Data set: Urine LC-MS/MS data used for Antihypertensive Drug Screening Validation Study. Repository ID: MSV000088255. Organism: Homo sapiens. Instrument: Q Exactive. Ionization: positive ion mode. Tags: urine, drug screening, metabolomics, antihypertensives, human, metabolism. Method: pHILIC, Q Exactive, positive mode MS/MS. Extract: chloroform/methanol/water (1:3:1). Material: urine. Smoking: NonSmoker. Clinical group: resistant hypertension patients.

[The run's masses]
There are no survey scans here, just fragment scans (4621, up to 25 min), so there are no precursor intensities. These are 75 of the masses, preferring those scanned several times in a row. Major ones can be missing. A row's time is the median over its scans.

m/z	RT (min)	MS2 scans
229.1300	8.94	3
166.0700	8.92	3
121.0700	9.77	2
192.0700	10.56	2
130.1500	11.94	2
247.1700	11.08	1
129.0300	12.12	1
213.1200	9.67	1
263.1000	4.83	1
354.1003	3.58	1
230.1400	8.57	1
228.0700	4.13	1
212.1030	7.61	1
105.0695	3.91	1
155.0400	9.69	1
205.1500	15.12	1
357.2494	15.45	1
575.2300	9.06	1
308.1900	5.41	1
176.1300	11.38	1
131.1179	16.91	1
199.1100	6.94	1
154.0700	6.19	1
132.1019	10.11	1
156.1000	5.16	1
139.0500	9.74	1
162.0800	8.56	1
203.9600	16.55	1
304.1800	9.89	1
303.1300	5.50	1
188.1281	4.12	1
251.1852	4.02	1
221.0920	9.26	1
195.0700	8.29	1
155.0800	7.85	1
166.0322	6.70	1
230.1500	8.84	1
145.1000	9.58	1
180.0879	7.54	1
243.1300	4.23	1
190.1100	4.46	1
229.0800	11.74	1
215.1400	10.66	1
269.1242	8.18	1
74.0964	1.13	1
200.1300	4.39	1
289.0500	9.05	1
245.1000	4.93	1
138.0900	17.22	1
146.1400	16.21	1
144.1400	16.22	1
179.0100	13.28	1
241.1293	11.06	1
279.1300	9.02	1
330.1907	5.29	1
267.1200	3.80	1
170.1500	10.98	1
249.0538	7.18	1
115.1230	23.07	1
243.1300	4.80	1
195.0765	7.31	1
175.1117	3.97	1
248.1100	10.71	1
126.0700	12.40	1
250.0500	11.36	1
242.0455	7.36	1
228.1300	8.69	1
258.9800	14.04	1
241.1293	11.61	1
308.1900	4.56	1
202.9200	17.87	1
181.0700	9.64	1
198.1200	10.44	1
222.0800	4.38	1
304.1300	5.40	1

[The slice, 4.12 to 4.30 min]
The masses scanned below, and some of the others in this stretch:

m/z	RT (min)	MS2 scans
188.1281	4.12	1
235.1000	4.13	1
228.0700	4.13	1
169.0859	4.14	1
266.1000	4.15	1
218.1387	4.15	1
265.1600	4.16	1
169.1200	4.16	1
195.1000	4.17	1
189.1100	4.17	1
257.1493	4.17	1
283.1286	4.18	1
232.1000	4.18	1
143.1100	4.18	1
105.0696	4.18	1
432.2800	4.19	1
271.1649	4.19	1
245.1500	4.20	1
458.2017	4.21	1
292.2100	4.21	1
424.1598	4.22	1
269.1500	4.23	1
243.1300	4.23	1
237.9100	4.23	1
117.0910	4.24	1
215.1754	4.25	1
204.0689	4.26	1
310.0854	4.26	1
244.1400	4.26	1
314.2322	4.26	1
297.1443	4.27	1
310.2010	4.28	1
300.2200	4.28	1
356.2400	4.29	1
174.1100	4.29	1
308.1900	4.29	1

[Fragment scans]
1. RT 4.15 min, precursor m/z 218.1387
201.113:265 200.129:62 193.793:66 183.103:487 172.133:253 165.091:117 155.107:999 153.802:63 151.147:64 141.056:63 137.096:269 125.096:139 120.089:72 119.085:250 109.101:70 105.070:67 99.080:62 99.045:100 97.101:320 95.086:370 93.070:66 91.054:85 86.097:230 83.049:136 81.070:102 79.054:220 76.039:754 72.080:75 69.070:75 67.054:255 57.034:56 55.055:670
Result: Small ions: 125.096 C8H13O+, 109.101 C8H13+, 99.080 C6H11O+, 99.045 C5H7O2+, 97.101 C7H13+, 95.086 C7H11+, 86.097 C5H12N+, 83.049 C5H7O+, 81.070 C6H9+, 76.039 C2H6NO2+, 72.080 C4H10N+, 69.070 C5H9+, 67.054 C5H7+, 57.034 C3H5O+, 55.055 C4H7+. Often a marker: 86.097 (leucine or isoleucine immonium); isomers are possible. No formula scored well. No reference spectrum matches.

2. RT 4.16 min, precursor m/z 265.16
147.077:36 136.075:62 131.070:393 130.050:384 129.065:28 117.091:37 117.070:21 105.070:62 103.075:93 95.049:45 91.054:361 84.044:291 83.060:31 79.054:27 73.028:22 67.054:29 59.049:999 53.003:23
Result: Small ions: 105.070 C8H9+, 103.075 C5H11O2+, 91.054 C7H7+, 59.049 C3H7O+. Often a marker: 91.054 (benzyl or tropylium); isomers are possible. No formula scored well. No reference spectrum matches.

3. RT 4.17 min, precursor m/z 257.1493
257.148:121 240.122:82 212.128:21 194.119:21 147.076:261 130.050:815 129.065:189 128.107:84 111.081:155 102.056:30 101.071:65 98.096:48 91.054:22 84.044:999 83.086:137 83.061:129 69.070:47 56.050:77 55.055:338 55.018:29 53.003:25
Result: Level 2: C12H20N2O4 | [M+H]+ | CCCCC=CC(=O)NC(CCC(N)=O)C(=O)O.
Peak assignments:
55.018 = C3H3O+
55.055 = C4H7+
69.070 = C5H9+
83.061 = C4H7N2+
83.086 = C6H11+
84.044 = C4H6NO+
101.071 = C4H9N2O+
102.056 = C4H8NO2+
111.081 = C7H11O+
128.107 = C7H14NO+
129.065 = C5H9N2O2+
130.050 = C5H8NO3+
147.076 = C5H11N2O3+
212.128 = C11H18NO3+
257.148 = C12H21N2O4+ (precursor)

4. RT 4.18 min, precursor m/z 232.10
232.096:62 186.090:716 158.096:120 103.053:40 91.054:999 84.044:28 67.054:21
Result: No formula scored well. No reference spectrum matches.

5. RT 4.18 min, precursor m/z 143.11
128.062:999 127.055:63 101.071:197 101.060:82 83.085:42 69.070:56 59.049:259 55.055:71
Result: No formula scored well. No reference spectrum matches.

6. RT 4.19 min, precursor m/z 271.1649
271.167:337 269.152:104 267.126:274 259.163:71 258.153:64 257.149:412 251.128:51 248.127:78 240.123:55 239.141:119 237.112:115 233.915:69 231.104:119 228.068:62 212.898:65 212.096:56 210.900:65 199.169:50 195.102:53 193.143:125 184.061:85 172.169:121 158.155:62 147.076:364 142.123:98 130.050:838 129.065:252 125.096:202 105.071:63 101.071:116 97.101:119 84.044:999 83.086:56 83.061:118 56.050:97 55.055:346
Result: Small ions: 147.076 C5H11N2O3+, 130.050 C5H8NO3+, 101.071 C4H9N2O+, 97.101 C7H13+, 84.044 C4H6NO+, 83.086 C6H11+, 83.061 C4H7N2+, 56.050 C3H6N+, 55.055 C4H7+. Often a marker: 84.044 (glutamate or glutamine fragment); isomers are possible. No formula scored well. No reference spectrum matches.

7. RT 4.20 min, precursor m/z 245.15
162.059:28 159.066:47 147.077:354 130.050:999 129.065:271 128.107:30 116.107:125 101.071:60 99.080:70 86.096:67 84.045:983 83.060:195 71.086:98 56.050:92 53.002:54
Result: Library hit: C(N)(=O)CCC(NC(=O)CCCCC)C(=O)O; C11H20N2O4; [M+H]+.
Peak assignments:
71.086 = C5H11+
83.060 = C4H7N2+
84.045 = C4H6NO+
99.080 = C6H11O+
101.071 = C4H9N2O+
116.107 = C6H14NO+
129.065 = C5H9N2O2+
130.050 = C5H8NO3+
147.077 = C5H11N2O3+

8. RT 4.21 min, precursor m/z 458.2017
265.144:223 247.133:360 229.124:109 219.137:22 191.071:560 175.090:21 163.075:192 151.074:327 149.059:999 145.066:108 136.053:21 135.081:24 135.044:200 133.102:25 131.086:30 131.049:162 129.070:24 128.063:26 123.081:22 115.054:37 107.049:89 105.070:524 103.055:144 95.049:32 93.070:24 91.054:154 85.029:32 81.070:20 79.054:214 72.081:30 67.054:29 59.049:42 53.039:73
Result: Small ions: 107.049 C7H7O+, 105.070 C8H9+, 103.055 C8H7+, 91.054 C7H7+, 79.054 C6H7+, 53.039 C4H5+. Often a marker: 91.054 (benzyl or tropylium); isomers are possible. No formula scored well. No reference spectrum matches.

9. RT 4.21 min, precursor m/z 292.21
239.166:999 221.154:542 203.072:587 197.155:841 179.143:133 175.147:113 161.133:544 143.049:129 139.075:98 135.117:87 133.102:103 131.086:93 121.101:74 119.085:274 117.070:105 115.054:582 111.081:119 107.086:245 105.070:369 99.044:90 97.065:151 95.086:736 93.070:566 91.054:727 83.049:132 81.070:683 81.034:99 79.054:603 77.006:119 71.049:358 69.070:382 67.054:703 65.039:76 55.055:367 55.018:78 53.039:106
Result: Small ions: 161.133 C12H17+, 135.117 C10H15+, 131.086 C10H11+, 121.101 C9H13+, 119.085 C9H11+, 117.070 C9H9+, 107.086 C8H11+, 105.070 C8H9+, 95.086 C7H11+, 93.070 C7H9+, 91.054 C7H7+, 83.049 C5H7O+, 81.070 C6H9+, 81.034 C5H5O+, 79.054 C6H7+, 71.049 C4H7O+, 69.070 C5H9+, 67.054 C5H7+, 65.039 C5H5+, 55.055 C4H7+, 55.018 C3H3O+, 53.039 C4H5+. Often a marker: 91.054 (benzyl or tropylium); isomers are possible. No formula scored well. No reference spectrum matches.

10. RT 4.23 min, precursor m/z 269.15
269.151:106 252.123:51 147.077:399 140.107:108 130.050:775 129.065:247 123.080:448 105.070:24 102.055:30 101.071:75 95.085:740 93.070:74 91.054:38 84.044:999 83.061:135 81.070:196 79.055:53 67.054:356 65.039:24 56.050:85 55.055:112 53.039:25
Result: Level 3: C13H20N2O4 | [M+H]+ | FA 8:2 amide of glutamine or isomer.
Peak assignments:
67.054 = C5H7+
79.055 = C6H7+
81.070 = C6H9+
83.061 = C4H7N2+
84.044 = C4H6NO+
91.054 = C7H7+
93.070 = C7H9+
95.085 = C7H11+
101.071 = C4H9N2O+
102.055 = C4H8NO2+
105.070 = C8H9+
123.080 = C8H11O+
129.065 = C5H9N2O2+
130.050 = C5H8NO3+
140.107 = C8H14NO+
147.077 = C5H11N2O3+
252.123 = C13H18NO4+
269.151 = C13H21N2O4+ (precursor)

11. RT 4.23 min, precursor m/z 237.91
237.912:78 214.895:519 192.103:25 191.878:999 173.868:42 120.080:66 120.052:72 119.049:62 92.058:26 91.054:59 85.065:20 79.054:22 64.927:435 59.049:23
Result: Likely inorganic or metal-containing ion.

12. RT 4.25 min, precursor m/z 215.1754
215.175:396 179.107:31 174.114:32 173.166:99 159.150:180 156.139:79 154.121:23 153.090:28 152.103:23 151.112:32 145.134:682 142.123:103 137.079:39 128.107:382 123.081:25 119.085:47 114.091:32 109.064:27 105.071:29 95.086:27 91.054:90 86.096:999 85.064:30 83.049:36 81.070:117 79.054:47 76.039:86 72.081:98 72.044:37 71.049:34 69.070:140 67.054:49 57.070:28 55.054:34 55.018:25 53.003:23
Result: Small ions: 159.150 C8H19N2O+, 156.139 C9H18NO+, 145.134 C7H17N2O+, 128.107 C7H14NO+, 86.096 C5H12N+, 81.070 C6H9+, 76.039 C2H6NO2+, 72.081 C4H10N+, 69.070 C5H9+. Often a marker: 86.096 (leucine or isoleucine immonium); isomers are possible. No formula scored well. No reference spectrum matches.

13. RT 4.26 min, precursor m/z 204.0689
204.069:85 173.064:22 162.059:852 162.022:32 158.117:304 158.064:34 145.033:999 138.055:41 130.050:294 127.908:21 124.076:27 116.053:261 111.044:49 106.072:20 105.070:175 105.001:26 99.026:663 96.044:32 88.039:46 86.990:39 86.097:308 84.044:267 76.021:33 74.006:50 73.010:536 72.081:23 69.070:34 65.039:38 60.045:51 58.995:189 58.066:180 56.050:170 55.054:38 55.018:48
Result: Small ions: 130.050 C5H8NO3+, 86.097 C5H12N+, 84.044 C4H6NO+, 60.045 C2H6NO+, 58.066 C3H8N+, 56.050 C3H6N+. Often a marker: 86.097 (leucine or isoleucine immonium), 84.044 (glutamate or glutamine fragment); isomers are possible. No formula scored well. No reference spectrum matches.

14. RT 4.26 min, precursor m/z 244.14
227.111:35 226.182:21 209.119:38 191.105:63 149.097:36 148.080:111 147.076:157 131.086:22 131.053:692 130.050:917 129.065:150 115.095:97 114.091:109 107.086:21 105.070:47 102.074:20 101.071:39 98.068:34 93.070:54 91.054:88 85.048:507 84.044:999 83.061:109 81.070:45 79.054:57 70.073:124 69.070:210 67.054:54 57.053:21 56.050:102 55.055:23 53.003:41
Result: Small ions: 147.076 C5H11N2O3+, 114.091 C6H12NO+, 83.061 C4H7N2+. No formula scored well. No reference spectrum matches.

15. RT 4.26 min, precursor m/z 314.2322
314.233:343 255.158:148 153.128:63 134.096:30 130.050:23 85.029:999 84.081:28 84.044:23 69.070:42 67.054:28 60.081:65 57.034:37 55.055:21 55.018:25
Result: acylcarnitine; CAR 10:1; C17H31NO4; [M+H]+.
Peak assignments:
60.081 = C3H10N+
69.070 = C5H9+
85.029 = C4H5O2+
153.128 = C10H17O+
314.233 = C17H32NO4+ (precursor)

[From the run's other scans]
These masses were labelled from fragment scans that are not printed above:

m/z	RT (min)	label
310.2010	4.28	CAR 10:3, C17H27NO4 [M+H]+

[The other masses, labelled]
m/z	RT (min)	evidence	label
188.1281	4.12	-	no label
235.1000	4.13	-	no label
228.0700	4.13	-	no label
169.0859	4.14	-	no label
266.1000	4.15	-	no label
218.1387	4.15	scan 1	no label
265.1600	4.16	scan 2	no label
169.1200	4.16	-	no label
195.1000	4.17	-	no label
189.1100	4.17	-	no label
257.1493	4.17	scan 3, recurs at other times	putatively CCCCC=CC(=O)NC(CCC(N)=O)C(=O)O, C12H20N2O4 [M+H]+ (perhaps background, or a peak's tail)
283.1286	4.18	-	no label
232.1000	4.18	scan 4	no label
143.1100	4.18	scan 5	no label
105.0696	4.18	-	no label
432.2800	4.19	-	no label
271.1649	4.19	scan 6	no label
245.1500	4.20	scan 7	putatively CCCCCC(=O)NC(CCC(N)=O)C(=O)O, C11H20N2O4 [M+H]+
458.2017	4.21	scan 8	no label
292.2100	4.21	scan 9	no label
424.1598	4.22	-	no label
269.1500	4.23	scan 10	tentatively FA 8:2 amide of glutamine or an isomer, C13H20N2O4 [M+H]+
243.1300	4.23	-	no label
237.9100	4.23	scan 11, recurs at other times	probably an inorganic or metal-containing ion (perhaps background, or a peak's tail)
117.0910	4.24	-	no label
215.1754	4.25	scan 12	no label
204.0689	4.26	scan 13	no label
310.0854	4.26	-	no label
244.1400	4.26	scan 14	no label
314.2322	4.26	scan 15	CAR 10:1, C17H31NO4 [M+H]+
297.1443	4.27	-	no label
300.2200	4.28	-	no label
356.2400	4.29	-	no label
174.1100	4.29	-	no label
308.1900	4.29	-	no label